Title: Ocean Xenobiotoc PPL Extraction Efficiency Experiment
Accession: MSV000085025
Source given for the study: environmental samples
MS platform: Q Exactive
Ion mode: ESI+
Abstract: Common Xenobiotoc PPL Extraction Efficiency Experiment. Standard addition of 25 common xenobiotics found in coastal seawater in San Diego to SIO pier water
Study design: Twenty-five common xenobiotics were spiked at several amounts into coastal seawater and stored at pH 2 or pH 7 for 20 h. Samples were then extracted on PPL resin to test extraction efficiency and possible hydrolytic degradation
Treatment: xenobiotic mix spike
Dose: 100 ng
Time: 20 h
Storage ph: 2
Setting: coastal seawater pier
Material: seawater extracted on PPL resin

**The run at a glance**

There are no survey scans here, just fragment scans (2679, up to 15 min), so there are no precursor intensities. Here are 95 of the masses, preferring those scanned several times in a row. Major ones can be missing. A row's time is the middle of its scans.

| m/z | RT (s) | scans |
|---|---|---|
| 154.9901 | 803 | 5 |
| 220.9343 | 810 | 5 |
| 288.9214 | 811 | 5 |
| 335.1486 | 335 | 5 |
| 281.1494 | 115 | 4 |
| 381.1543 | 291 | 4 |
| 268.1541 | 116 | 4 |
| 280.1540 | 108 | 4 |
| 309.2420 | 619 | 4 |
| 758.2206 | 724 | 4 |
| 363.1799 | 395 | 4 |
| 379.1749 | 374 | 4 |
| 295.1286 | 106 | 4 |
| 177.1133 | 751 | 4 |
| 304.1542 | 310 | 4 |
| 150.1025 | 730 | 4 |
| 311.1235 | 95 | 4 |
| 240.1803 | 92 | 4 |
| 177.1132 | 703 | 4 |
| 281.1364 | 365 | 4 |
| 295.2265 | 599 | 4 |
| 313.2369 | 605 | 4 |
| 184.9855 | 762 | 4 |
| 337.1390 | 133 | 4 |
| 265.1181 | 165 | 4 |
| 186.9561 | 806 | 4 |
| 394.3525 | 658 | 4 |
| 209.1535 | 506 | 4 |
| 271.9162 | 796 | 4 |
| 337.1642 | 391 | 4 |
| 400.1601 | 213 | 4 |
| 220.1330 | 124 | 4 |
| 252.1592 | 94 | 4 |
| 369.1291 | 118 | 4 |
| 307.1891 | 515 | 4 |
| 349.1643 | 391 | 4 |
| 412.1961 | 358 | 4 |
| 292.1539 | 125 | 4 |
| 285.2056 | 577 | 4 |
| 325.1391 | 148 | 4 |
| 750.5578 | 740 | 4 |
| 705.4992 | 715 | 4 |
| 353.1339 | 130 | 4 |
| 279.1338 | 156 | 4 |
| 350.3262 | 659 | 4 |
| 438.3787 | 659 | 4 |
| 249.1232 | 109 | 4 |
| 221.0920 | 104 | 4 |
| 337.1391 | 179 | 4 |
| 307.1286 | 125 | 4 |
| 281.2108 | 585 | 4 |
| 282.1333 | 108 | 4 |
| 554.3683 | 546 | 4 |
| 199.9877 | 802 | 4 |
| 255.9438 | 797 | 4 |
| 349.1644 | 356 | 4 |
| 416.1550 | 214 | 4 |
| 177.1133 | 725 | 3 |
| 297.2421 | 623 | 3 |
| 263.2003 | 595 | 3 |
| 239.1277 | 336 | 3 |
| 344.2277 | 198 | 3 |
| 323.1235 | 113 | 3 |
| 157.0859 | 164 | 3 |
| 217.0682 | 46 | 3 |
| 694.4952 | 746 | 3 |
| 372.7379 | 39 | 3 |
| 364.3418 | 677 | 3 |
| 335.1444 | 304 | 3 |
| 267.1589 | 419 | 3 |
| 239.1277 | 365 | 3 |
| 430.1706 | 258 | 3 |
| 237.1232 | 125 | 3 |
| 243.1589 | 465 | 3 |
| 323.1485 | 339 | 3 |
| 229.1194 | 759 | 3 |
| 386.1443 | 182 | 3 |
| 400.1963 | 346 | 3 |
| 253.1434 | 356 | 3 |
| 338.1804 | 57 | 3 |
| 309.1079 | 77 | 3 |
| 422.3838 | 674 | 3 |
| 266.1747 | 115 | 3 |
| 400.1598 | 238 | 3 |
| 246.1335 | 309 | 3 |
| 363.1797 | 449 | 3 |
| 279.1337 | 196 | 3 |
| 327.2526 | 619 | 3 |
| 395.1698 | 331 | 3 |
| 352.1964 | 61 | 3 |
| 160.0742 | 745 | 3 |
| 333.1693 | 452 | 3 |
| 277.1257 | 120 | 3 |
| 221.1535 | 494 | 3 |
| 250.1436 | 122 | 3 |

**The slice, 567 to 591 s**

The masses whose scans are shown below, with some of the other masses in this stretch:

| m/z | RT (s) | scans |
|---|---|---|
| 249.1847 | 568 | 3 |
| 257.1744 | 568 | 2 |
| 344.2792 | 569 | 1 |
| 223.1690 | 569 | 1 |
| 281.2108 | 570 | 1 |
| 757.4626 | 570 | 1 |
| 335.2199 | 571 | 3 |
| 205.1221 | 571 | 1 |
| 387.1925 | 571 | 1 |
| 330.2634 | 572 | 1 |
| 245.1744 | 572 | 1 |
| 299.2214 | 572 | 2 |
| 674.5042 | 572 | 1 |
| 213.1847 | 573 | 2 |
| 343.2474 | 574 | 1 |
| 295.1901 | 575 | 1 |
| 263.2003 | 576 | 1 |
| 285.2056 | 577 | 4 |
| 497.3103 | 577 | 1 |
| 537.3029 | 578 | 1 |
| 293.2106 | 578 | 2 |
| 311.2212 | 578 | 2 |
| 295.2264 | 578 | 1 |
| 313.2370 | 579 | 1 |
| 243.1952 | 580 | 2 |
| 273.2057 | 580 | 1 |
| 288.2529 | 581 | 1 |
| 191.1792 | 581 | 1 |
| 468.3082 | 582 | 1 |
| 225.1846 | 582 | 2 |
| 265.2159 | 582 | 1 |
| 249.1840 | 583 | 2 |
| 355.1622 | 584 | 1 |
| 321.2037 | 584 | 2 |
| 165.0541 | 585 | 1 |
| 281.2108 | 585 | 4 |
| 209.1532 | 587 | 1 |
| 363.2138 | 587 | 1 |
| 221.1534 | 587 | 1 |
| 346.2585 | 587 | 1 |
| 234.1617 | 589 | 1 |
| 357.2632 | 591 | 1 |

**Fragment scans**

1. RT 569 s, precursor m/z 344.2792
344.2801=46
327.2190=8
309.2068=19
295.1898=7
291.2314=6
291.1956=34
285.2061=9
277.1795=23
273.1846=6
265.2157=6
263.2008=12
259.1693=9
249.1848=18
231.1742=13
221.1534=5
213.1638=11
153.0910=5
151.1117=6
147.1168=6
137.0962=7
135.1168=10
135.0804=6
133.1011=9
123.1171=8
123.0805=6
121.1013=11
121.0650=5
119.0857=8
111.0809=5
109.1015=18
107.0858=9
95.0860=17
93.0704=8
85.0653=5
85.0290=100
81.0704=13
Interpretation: Ion formula probably C19H38NO4+. Confidence 0.87.
Peak assignments:
- 81.0704 = C6H9+
- 85.0290 = C4H5O2+
- 85.0653 = C5H9O+
- 93.0704 = C7H9+
- 95.0860 = C7H11+
- 107.0858 = C8H11+
- 109.1015 = C8H13+
- 111.0809 = C7H11O+
- 119.0857 = C9H11+
- 121.0650 = C8H9O+
- 123.1171 = C9H15+
- 133.1011 = C10H13+
- 135.0804 = C9H11O+
- 135.1168 = C10H15+
- 137.0962 = C9H13O+
- 147.1168 = C11H15+
- 151.1117 = C10H15O+
- 153.0910 = C9H13O2+
- 213.1638 = C16H21+
- 231.1742 = C16H23O+
- 249.1848 = C16H25O2+
- 263.2008 = C17H27O2+
- 285.2061 = C16H29O4+
- 344.2801 = C19H38NO4+ precursor

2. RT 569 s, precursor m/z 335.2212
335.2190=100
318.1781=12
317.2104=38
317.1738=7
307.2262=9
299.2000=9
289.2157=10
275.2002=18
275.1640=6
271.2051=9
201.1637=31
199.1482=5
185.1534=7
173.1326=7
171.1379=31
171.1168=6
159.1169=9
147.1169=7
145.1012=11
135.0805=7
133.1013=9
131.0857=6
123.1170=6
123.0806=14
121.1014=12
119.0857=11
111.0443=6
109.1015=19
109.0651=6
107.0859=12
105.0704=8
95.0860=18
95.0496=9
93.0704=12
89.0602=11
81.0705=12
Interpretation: Precursor loses 2 H2O to 299.2000, CH2O2 to 289.2157, C2H4O2 to 275.2002, CH2O2 + H2O to 271.2051. Small ions: 173.1326 C13H17+, 171.1168 C13H15+, 159.1169 C12H15+, 147.1169 C11H15+, 145.1012 C11H13+, 135.0805 C9H11O+, 133.1013 C10H13+, 131.0857 C10H11+, 123.1170 C9H15+, 119.0857 C9H11+, 111.0443 C6H7O2+, 109.1015 C8H13+, 109.0651 C7H9O+, 107.0859 C8H11+, 105.0704 C8H9+, 95.0860 C7H11+, 95.0496 C6H7O+, 93.0704 C7H9+, 89.0602 C4H9O2+, 81.0705 C6H9+. Possible markers: 89.0602 (polyethylene glycol unit).

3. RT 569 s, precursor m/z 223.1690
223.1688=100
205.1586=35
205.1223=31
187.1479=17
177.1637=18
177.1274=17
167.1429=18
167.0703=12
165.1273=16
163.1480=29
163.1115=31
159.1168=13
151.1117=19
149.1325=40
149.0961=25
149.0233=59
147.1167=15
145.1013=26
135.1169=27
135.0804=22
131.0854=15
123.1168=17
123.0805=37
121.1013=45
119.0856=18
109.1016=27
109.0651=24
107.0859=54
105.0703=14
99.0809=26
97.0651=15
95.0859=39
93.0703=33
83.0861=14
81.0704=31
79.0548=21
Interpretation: Ion formula C14H23O2+; adduct and structure open. Confidence 1.00.
Peak assignments:
- 79.0548 = C6H7+
- 81.0704 = C6H9+
- 83.0861 = C6H11+
- 93.0703 = C7H9+
- 95.0859 = C7H11+
- 97.0651 = C6H9O+
- 99.0809 = C6H11O+
- 105.0703 = C8H9+
- 107.0859 = C8H11+
- 109.0651 = C7H9O+
- 109.1016 = C8H13+
- 119.0856 = C9H11+
- 123.1168 = C9H15+
- 135.0804 = C9H11O+
- 135.1169 = C10H15+
- 145.1013 = C11H13+
- 147.1167 = C11H15+
- 149.0961 = C10H13O+
- 149.1325 = C11H17+
- 151.1117 = C10H15O+
- 159.1168 = C12H15+
- 163.1115 = C11H15O+
- 163.1480 = C12H19+
- 165.1273 = C11H17O+
- 167.1429 = C11H19O+
- 177.1274 = C12H17O+
- 177.1637 = C13H21+
- 187.1479 = C14H19+
- 205.1586 = C14H21O+
- 223.1688 = C14H23O2+ precursor

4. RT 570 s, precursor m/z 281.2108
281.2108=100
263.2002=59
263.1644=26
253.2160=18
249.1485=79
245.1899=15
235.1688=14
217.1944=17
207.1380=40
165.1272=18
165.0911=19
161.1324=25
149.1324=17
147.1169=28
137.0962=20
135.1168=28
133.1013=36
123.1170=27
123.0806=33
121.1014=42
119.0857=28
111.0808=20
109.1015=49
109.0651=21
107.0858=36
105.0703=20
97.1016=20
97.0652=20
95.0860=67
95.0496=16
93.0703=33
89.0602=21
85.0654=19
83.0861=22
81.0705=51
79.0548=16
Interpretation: Ion formula C17H29O3+; adduct and structure open. Confidence 0.99.
Peak assignments:
- 79.0548 = C6H7+
- 81.0705 = C6H9+
- 83.0861 = C6H11+
- 85.0654 = C5H9O+
- 93.0703 = C7H9+
- 95.0496 = C6H7O+
- 95.0860 = C7H11+
- 97.0652 = C6H9O+
- 97.1016 = C7H13+
- 105.0703 = C8H9+
- 107.0858 = C8H11+
- 109.0651 = C7H9O+
- 109.1015 = C8H13+
- 111.0808 = C7H11O+
- 119.0857 = C9H11+
- 123.1170 = C9H15+
- 133.1013 = C10H13+
- 135.1168 = C10H15+
- 137.0962 = C9H13O+
- 147.1169 = C11H15+
- 149.1324 = C11H17+
- 161.1324 = C12H17+
- 165.0911 = C10H13O2+
- 165.1272 = C11H17O+
- 207.1380 = C13H19O2+
- 245.1899 = C17H25O+
- 253.2160 = C16H29O2+
- 281.2108 = C17H29O3+ precursor

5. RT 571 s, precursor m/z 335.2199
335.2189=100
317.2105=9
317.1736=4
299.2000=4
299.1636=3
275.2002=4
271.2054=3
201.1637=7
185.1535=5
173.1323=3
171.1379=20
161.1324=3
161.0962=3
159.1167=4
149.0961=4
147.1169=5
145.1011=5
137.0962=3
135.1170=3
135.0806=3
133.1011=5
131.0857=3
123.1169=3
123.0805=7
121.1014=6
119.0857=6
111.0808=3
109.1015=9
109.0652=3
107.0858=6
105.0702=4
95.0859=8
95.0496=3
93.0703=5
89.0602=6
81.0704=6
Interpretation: Likely formula C18H32O4 ([M+Na]+, ion C18H32NaO4+). This scan alone may not settle the call. Confidence 0.71.
Peak assignments:
- 81.0704 = C6H9+
- 93.0703 = C7H9+
- 95.0496 = C6H7O+
- 95.0859 = C7H11+
- 105.0702 = C8H9+
- 107.0858 = C8H11+
- 109.0652 = C7H9O+
- 109.1015 = C8H13+
- 111.0808 = C7H11O+
- 119.0857 = C9H11+
- 123.1169 = C9H15+
- 131.0857 = C10H11+
- 133.1011 = C10H13+
- 135.0806 = C9H11O+
- 135.1170 = C10H15+
- 137.0962 = C9H13O+
- 145.1011 = C11H13+
- 147.1169 = C11H15+
- 149.0961 = C10H13O+
- 159.1167 = C12H15+
- 161.0962 = C11H13O+
- 161.1324 = C12H17+
- 171.1379 = C10H19O2+
- 173.1323 = C13H17+
- 185.1535 = C11H21O2+
- 201.1637 = C15H21+
- 317.2105 = C18H30NaO3+
- 335.2189 = C18H32NaO4+ precursor

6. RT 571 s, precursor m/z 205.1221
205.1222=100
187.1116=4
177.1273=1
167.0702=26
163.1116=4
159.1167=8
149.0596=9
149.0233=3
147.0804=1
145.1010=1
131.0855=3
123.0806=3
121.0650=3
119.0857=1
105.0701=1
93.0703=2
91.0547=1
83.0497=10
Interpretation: Ion formula C13H17O2+; adduct and structure open. Confidence 0.99.
Peak assignments:
- 83.0497 = C5H7O+
- 91.0547 = C7H7+
- 93.0703 = C7H9+
- 105.0701 = C8H9+
- 119.0857 = C9H11+
- 121.0650 = C8H9O+
- 131.0855 = C10H11+
- 145.1010 = C11H13+
- 147.0804 = C10H11O+
- 149.0596 = C9H9O2+
- 159.1167 = C12H15+
- 163.1116 = C11H15O+
- 177.1273 = C12H17O+
- 187.1116 = C13H15O+
- 205.1222 = C13H17O2+ precursor

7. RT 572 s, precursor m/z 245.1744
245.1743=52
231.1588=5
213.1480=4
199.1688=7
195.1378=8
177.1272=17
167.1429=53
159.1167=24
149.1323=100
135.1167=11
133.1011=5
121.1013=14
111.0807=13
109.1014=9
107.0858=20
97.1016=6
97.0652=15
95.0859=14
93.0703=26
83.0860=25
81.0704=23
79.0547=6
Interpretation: Likely formula C13H24O4 ([M+H]+, ion C13H25O4+). Confidence 0.98.
Possible structures for C13H24O4 [M+H]+ (probability):
- 12-methoxy-12-oxododecanoic acid, COC(=O)CCCCCCCCCCC(=O)O: 0.08
- Brassylic acid, O=C(O)CCCCCCCCCCCC(=O)O: 0.03
- none of these: 0.89
Peak assignments:
- 79.0547 = C6H7+
- 81.0704 = C6H9+
- 83.0860 = C6H11+
- 93.0703 = C7H9+
- 95.0859 = C7H11+
- 97.0652 = C6H9O+
- 97.1016 = C7H13+
- 107.0858 = C8H11+
- 109.1014 = C8H13+
- 111.0807 = C7H11O+
- 133.1011 = C10H13+
- 135.1167 = C10H15+
- 149.1323 = C11H17+
- 159.1167 = C12H15+
- 167.1429 = C11H19O+
- 177.1272 = C12H17O+
- 195.1378 = C12H19O2+
- 231.1588 = C12H23O4+
- 245.1743 = C13H25O4+ precursor

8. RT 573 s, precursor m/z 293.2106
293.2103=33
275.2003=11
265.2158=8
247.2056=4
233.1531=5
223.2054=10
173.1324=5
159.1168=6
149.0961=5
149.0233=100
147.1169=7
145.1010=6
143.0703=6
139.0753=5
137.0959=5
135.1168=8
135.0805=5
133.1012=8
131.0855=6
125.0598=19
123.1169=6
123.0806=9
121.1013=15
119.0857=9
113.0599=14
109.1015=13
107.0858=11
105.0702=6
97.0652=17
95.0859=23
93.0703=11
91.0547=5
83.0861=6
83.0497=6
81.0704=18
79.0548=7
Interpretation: Ion formula C18H29O3+; adduct and structure open. Confidence 1.00.
Peak assignments:
- 79.0548 = C6H7+
- 81.0704 = C6H9+
- 83.0497 = C5H7O+
- 83.0861 = C6H11+
- 91.0547 = C7H7+
- 93.0703 = C7H9+
- 95.0859 = C7H11+
- 97.0652 = C6H9O+
- 105.0702 = C8H9+
- 107.0858 = C8H11+
- 109.1015 = C8H13+
- 113.0599 = C6H9O2+
- 119.0857 = C9H11+
- 123.1169 = C9H15+
- 125.0598 = C7H9O2+
- 131.0855 = C10H11+
- 133.1012 = C10H13+
- 135.0805 = C9H11O+
- 135.1168 = C10H15+
- 137.0959 = C9H13O+
- 139.0753 = C8H11O2+
- 143.0703 = C7H11O3+
- 145.1010 = C11H13+
- 147.1169 = C11H15+
- 149.0961 = C10H13O+
- 159.1168 = C12H15+
- 173.1324 = C13H17+
- 223.2054 = C15H27O+
- 247.2056 = C17H27O+
- 293.2103 = C18H29O3+ precursor

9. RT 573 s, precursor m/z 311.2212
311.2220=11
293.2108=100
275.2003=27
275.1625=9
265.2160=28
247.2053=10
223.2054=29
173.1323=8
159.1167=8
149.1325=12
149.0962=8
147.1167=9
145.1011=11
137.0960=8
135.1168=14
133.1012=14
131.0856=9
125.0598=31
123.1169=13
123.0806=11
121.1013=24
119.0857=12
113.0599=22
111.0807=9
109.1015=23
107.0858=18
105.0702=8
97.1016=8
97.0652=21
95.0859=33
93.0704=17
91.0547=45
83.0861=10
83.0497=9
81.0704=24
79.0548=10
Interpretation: Ion formula C18H31O4+; adduct and structure open. Confidence 0.99.
Peak assignments:
- 79.0548 = C6H7+
- 81.0704 = C6H9+
- 83.0497 = C5H7O+
- 83.0861 = C6H11+
- 91.0547 = C7H7+
- 93.0704 = C7H9+
- 95.0859 = C7H11+
- 97.0652 = C6H9O+
- 97.1016 = C7H13+
- 105.0702 = C8H9+
- 107.0858 = C8H11+
- 109.1015 = C8H13+
- 111.0807 = C7H11O+
- 113.0599 = C6H9O2+
- 119.0857 = C9H11+
- 123.1169 = C9H15+
- 125.0598 = C7H9O2+
- 131.0856 = C10H11+
- 133.1012 = C10H13+
- 135.1168 = C10H15+
- 137.0960 = C9H13O+
- 145.1011 = C11H13+
- 147.1167 = C11H15+
- 149.0962 = C10H13O+
- 149.1325 = C11H17+
- 159.1167 = C12H15+
- 223.2054 = C15H27O+
- 265.2160 = C17H29O2+
- 311.2220 = C18H31O4+ precursor

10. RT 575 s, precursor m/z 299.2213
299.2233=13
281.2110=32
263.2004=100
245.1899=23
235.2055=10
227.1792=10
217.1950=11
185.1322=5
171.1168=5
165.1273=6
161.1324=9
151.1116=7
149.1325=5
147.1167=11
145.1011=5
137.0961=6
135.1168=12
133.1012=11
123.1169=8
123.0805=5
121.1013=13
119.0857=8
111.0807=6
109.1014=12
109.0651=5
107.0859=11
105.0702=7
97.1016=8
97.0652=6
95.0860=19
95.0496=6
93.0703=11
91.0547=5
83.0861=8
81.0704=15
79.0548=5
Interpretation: Ion formula C17H31O4+; adduct and structure open. Confidence 1.00.
Peak assignments:
- 79.0548 = C6H7+
- 81.0704 = C6H9+
- 83.0861 = C6H11+
- 91.0547 = C7H7+
- 93.0703 = C7H9+
- 95.0496 = C6H7O+
- 95.0860 = C7H11+
- 97.0652 = C6H9O+
- 97.1016 = C7H13+
- 105.0702 = C8H9+
- 107.0859 = C8H11+
- 109.0651 = C7H9O+
- 109.1014 = C8H13+
- 111.0807 = C7H11O+
- 119.0857 = C9H11+
- 123.1169 = C9H15+
- 133.1012 = C10H13+
- 135.1168 = C10H15+
- 137.0961 = C9H13O+
- 145.1011 = C11H13+
- 147.1167 = C11H15+
- 149.1325 = C11H17+
- 151.1116 = C10H15O+
- 161.1324 = C12H17+
- 165.1273 = C11H17O+
- 185.1322 = C14H17+
- 217.1950 = C16H25+
- 227.1792 = C17H23+
- 235.2055 = C16H27O+
- 245.1899 = C17H25O+
- 263.2004 = C17H27O2+
- 281.2110 = C17H29O3+
- 299.2233 = C17H31O4+ precursor

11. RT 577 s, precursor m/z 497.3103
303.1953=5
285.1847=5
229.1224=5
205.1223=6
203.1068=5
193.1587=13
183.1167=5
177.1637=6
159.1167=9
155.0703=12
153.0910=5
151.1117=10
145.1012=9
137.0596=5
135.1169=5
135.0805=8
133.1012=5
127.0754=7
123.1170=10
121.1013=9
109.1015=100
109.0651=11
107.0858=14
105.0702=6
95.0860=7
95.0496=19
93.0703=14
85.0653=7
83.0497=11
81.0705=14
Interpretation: Ion formula C27H45O8+; adduct and structure open. Confidence 0.98.
Peak assignments:
- 81.0705 = C6H9+
- 83.0497 = C5H7O+
- 85.0653 = C5H9O+
- 93.0703 = C7H9+
- 95.0496 = C6H7O+
- 95.0860 = C7H11+
- 105.0702 = C8H9+
- 107.0858 = C8H11+
- 109.0651 = C7H9O+
- 109.1015 = C8H13+
- 123.1170 = C9H15+
- 127.0754 = C7H11O2+
- 133.1012 = C10H13+
- 135.0805 = C9H11O+
- 135.1169 = C10H15+
- 137.0596 = C8H9O2+
- 145.1012 = C11H13+
- 151.1117 = C10H15O+
- 153.0910 = C9H13O2+
- 155.0703 = C8H11O3+
- 159.1167 = C12H15+
- 177.1637 = C13H21+
- 183.1167 = C14H15+
- 193.1587 = C13H21O+
- 203.1068 = C13H15O2+
- 205.1223 = C13H17O2+
- 229.1224 = C15H17O2+

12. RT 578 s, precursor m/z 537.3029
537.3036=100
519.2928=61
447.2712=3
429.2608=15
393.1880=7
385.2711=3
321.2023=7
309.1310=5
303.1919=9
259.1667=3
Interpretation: Likely formula C27H46O9 ([M+Na]+, ion C27H46NaO9+). Confidence 0.98.
Peak assignments:
- 259.1667 = C15H24NaO2+
- 309.1310 = C14H22NaO6+
- 519.2928 = C27H44NaO8+
- 537.3036 = C27H46NaO9+ precursor

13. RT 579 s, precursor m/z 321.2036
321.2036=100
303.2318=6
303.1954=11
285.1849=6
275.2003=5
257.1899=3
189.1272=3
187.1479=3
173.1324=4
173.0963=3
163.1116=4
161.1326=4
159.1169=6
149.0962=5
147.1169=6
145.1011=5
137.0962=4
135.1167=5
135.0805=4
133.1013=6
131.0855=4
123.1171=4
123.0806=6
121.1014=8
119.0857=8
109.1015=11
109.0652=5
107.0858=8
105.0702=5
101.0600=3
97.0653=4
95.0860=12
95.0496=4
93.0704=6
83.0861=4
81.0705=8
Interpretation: Ion formula C17H30NaO4+; adduct and structure open. This ion alone may not settle the call. Confidence 0.93.
Peak assignments:
- 81.0705 = C6H9+
- 83.0861 = C6H11+
- 93.0704 = C7H9+
- 95.0496 = C6H7O+
- 95.0860 = C7H11+
- 97.0653 = C6H9O+
- 101.0600 = C5H9O2+
- 105.0702 = C8H9+
- 107.0858 = C8H11+
- 109.0652 = C7H9O+
- 109.1015 = C8H13+
- 119.0857 = C9H11+
- 123.1171 = C9H15+
- 131.0855 = C10H11+
- 133.1013 = C10H13+
- 135.0805 = C9H11O+
- 135.1167 = C10H15+
- 137.0962 = C9H13O+
- 145.1011 = C11H13+
- 147.1169 = C11H15+
- 149.0962 = C10H13O+
- 159.1169 = C12H15+
- 161.1326 = C12H17+
- 163.1116 = C11H15O+
- 173.0963 = C12H13O+
- 173.1324 = C13H17+
- 187.1479 = C14H19+
- 321.2036 = C17H30NaO4+ precursor

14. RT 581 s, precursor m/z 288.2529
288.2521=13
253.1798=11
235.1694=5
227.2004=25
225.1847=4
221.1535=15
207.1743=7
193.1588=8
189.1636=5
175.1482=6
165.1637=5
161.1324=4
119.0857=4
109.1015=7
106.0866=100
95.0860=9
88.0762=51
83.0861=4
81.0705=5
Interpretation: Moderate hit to Lauryl diethanolamide, CCCCCCCCCCCC(=O)N(CCO)CCO; C16H33NO3 as [M+H]+. The formula is firmer than the structure. Branching and double-bond position are not determined by this spectrum. Belongs to Lipids and lipid-like molecules > Fatty Acyls.
Peak assignments:
- 81.0705 = C6H9+
- 83.0861 = C6H11+
- 88.0762 = C4H10NO+
- 95.0860 = C7H11+
- 106.0866 = C4H12NO2+
- 109.1015 = C8H13+
- 227.2004 = C14H27O2+
- 288.2521 = C16H34NO3+ precursor

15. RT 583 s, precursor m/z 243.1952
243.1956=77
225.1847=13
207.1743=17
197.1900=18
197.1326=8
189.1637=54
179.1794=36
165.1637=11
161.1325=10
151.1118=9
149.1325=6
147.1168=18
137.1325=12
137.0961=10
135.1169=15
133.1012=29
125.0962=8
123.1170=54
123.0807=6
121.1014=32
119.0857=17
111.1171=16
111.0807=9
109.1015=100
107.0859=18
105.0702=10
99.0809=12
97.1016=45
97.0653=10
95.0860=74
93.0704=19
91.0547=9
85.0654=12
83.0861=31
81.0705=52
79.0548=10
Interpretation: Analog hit: Brassylic acid | O=C(O)CCCCCCCCCCCC(=O)O | [M+H-H2O]+ | delta +16.0313 | +CH4. That gives C14H27O3+. Treat the relationship as a lead only.
Peak assignments:
- 79.0548 = C6H7+
- 81.0705 = C6H9+
- 83.0861 = C6H11+
- 85.0654 = C5H9O+
- 91.0547 = C7H7+
- 93.0704 = C7H9+
- 95.0860 = C7H11+
- 97.0653 = C6H9O+
- 97.1016 = C7H13+
- 99.0809 = C6H11O+
- 105.0702 = C8H9+
- 107.0859 = C8H11+
- 109.1015 = C8H13+
- 111.0807 = C7H11O+
- 111.1171 = C8H15+
- 119.0857 = C9H11+
- 123.1170 = C9H15+
- 125.0962 = C8H13O+
- 133.1012 = C10H13+
- 137.1325 = C10H17+
- 147.1168 = C11H15+
- 149.1325 = C11H17+
- 161.1325 = C12H17+
- 165.1637 = C12H21+
- 179.1794 = C13H23+
- 189.1637 = C14H21+
- 197.1900 = C13H25O+
- 207.1743 = C14H23O+
- 225.1847 = C14H25O2+
- 243.1956 = C14H27O3+ precursor

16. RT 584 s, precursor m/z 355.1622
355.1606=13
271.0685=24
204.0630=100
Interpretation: Best structure, with high confidence: Isoxaben, CCC(C)(CC)c1cc(NC(=O)c2c(OC)cccc2OC)on1 (C18H24N2O4, [M+Na]+). Confidence 0.93. Class: Benzene and substituted derivatives.
Possible structures for C18H24N2O4 [M+Na]+ (probability):
- Isoxaben, CCC(C)(CC)c1cc(NC(=O)c2c(OC)cccc2OC)on1: 0.93
- none of these: 0.07
Peak assignments:
- 204.0630 = C9H11NNaO3+
- 355.1606 = C18H24N2NaO4+ precursor

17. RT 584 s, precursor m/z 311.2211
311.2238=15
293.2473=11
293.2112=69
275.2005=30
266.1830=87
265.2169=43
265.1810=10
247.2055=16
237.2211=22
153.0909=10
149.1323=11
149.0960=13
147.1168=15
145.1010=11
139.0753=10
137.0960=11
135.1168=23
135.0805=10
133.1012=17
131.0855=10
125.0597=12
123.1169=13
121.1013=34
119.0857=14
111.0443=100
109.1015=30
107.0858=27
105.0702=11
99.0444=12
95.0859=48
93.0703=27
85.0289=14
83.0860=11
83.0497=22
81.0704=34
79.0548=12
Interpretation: Ion formula C18H31O4+; adduct and structure open. Confidence 0.99.
Peak assignments:
- 79.0548 = C6H7+
- 81.0704 = C6H9+
- 83.0497 = C5H7O+
- 83.0860 = C6H11+
- 85.0289 = C4H5O2+
- 93.0703 = C7H9+
- 95.0859 = C7H11+
- 99.0444 = C5H7O2+
- 105.0702 = C8H9+
- 107.0858 = C8H11+
- 109.1015 = C8H13+
- 111.0443 = C6H7O2+
- 119.0857 = C9H11+
- 123.1169 = C9H15+
- 125.0597 = C7H9O2+
- 131.0855 = C10H11+
- 133.1012 = C10H13+
- 135.0805 = C9H11O+
- 135.1168 = C10H15+
- 137.0960 = C9H13O+
- 139.0753 = C8H11O2+
- 145.1010 = C11H13+
- 147.1168 = C11H15+
- 149.0960 = C10H13O+
- 149.1323 = C11H17+
- 153.0909 = C9H13O2+
- 237.2211 = C16H29O+
- 247.2055 = C17H27O+
- 265.1810 = C16H25O3+
- 265.2169 = C17H29O2+
- 275.2005 = C18H27O2+
- 293.2112 = C18H29O3+
- 311.2238 = C18H31O4+ precursor

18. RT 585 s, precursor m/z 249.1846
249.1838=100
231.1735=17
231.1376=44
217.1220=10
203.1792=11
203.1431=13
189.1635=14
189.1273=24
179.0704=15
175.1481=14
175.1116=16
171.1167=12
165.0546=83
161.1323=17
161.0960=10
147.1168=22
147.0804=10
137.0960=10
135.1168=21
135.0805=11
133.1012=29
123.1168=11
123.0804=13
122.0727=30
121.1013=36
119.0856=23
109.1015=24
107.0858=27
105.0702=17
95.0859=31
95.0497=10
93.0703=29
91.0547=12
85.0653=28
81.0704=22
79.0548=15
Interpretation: Precursor loses CH2O2 to 203.1792, C2H6O to 203.1431, C2H4O2 to 189.1635. Small ions: 147.1168 C11H15+, 137.0960 C9H13O+, 135.1168 C10H15+, 135.0805 C9H11O+, 133.1012 C10H13+, 123.1168 C9H15+, 119.0856 C9H11+, 109.1015 C8H13+, 107.0858 C8H11+, 105.0702 C8H9+, 95.0859 C7H11+, 95.0497 C6H7O+, 93.0703 C7H9+, 91.0547 C7H7+, 85.0653 C5H9O+, 81.0704 C6H9+, 79.0548 C6H7+.

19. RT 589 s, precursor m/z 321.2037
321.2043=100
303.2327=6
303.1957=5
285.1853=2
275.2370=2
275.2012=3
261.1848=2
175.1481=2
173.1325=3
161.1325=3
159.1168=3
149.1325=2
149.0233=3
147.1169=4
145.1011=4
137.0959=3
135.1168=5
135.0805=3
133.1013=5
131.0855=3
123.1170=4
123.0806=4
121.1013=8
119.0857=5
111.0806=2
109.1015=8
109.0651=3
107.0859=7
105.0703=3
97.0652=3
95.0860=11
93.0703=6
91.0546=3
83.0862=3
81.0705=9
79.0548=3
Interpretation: Ion formula probably C17H30NaO4+. Confidence 0.59.
Peak assignments:
- 79.0548 = C6H7+
- 81.0705 = C6H9+
- 83.0862 = C6H11+
- 91.0546 = C7H7+
- 93.0703 = C7H9+
- 95.0860 = C7H11+
- 97.0652 = C6H9O+
- 105.0703 = C8H9+
- 107.0859 = C8H11+
- 109.0651 = C7H9O+
- 109.1015 = C8H13+
- 111.0806 = C7H11O+
- 119.0857 = C9H11+
- 123.1170 = C9H15+
- 131.0855 = C10H11+
- 133.1013 = C10H13+
- 135.0805 = C9H11O+
- 135.1168 = C10H15+
- 137.0959 = C9H13O+
- 145.1011 = C11H13+
- 147.1169 = C11H15+
- 149.1325 = C11H17+
- 159.1168 = C12H15+
- 161.1325 = C12H17+
- 173.1325 = C13H17+
- 175.1481 = C13H19+
- 261.1848 = C17H25O2+
- 321.2043 = C17H30NaO4+ precursor

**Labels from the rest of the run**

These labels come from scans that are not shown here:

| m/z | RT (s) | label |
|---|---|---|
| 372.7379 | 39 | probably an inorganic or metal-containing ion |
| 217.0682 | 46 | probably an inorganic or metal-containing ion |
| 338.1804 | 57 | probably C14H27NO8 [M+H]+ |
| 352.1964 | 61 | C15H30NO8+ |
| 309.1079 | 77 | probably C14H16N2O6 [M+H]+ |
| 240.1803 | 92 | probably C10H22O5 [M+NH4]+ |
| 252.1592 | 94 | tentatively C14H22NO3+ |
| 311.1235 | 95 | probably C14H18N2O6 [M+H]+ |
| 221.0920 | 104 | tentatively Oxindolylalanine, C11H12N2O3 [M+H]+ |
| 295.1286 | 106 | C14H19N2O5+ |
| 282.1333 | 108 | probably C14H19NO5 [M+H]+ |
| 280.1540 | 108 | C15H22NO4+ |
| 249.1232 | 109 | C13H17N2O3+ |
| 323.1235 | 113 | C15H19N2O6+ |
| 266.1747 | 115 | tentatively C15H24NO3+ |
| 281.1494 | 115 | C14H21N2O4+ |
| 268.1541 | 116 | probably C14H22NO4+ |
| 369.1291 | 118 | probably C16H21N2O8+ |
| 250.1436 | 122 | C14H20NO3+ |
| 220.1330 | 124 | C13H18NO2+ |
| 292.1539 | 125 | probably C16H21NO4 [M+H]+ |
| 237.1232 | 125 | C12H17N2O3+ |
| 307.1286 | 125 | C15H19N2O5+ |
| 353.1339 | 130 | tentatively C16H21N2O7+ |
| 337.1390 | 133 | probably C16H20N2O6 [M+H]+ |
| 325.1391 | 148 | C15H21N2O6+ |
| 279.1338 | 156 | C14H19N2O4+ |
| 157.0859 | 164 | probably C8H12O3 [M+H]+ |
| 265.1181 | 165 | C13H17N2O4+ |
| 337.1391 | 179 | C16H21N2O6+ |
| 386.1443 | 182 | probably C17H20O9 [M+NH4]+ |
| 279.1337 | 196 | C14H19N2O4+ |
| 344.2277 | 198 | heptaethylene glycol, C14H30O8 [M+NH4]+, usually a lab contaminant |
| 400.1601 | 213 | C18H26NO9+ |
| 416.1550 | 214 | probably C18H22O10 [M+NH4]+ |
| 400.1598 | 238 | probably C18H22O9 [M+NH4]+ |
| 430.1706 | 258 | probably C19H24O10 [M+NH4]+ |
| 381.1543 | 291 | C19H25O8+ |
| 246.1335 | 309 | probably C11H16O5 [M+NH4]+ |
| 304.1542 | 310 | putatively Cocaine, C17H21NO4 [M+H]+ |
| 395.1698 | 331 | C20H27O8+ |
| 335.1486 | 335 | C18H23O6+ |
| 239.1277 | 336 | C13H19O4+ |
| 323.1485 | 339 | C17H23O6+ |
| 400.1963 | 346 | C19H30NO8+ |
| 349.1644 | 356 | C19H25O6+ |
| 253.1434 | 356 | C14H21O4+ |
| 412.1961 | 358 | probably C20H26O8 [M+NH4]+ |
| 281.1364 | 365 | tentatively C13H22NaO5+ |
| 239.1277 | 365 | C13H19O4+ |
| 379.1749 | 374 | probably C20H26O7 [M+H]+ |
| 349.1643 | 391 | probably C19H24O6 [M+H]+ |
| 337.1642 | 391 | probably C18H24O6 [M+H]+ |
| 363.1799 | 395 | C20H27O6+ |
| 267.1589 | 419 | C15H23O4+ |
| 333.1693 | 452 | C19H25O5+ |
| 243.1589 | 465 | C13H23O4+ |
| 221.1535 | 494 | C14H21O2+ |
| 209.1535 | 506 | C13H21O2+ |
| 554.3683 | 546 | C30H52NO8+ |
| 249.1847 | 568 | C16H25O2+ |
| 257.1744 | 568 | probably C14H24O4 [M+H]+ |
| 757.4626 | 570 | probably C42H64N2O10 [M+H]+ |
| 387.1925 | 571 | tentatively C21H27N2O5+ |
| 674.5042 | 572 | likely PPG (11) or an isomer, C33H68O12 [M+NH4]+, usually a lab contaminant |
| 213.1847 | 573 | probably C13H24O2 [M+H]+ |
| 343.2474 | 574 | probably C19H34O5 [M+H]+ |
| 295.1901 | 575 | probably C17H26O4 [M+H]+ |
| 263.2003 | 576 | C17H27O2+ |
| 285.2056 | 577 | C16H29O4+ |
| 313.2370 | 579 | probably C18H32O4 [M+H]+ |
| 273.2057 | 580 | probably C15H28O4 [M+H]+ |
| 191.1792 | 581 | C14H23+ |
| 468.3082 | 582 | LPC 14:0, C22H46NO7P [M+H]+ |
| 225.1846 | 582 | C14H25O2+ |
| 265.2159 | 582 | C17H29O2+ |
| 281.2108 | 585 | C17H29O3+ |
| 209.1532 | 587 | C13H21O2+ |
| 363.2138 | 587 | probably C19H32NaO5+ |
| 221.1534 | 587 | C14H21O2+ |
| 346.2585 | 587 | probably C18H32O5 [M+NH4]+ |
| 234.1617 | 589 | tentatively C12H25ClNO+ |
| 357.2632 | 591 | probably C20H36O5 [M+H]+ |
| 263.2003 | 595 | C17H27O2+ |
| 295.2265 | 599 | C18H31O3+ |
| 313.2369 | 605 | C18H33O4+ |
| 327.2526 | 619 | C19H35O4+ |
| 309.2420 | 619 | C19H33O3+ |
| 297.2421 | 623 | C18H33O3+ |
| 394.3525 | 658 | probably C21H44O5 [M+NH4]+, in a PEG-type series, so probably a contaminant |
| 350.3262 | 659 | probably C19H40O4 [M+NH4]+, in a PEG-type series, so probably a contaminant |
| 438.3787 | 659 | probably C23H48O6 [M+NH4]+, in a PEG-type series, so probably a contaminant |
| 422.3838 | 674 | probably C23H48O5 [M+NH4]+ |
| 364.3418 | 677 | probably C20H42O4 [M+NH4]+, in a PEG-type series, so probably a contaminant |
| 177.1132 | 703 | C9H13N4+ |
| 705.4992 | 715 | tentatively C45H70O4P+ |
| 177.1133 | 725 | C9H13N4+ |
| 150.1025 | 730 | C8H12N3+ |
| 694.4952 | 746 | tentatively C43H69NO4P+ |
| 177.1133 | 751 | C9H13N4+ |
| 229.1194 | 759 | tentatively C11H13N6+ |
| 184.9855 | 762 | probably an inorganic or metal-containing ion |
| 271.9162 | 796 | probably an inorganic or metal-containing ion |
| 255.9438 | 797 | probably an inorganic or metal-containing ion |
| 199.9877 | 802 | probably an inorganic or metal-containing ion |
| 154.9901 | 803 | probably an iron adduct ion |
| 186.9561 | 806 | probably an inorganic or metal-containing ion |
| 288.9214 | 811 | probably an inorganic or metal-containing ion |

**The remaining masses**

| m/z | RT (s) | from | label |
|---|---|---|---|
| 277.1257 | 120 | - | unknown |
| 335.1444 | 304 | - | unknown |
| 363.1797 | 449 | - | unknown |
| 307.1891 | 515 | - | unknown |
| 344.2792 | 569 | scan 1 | tentatively C19H38NO4+ |
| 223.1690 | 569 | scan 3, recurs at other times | C14H23O2+ (perhaps background, or a peak's tail) |
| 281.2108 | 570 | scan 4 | C17H29O3+ |
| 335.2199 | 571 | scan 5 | probably C18H32O4 [M+Na]+ |
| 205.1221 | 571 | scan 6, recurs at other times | C13H17O2+ (perhaps background, or a peak's tail) |
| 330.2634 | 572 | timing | probably [M+NH4]+ of the molecule that gives 335.2199 (C18H32O4) |
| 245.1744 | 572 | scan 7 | probably C13H24O4 [M+H]+ |
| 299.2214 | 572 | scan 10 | C17H31O4+ |
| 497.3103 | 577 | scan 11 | C27H45O8+ |
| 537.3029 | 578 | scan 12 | probably C27H46O9 [M+Na]+ |
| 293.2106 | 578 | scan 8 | C18H29O3+ |
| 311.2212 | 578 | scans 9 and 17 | C18H31O4+ |
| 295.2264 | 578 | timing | probably [M+H-H2O]+ of the molecule that gives 313.2370 (C18H32O4) |
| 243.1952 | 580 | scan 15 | C14H27O3+ |
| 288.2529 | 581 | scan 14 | tentatively Lauryl diethanolamide or an isomer, C16H33NO3 [M+H]+, usually a lab contaminant |
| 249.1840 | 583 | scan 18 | unknown |
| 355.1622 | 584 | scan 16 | Isoxaben, C18H24N2O4 [M+Na]+ |
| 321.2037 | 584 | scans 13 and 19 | probably C17H30NaO4+ |
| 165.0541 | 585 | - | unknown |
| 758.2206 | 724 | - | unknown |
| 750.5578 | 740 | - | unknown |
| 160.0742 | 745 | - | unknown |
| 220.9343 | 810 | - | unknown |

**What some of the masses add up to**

- At 571 s, 2 masses probably come from one molecule, C18H32O4: 335.2199 [M+Na]+ and 330.2634 [M+NH4]+.
- At 579 s, 2 masses probably come from one molecule, C18H32O4: 313.2370 [M+H]+ and 295.2264 [M+H-H2O]+.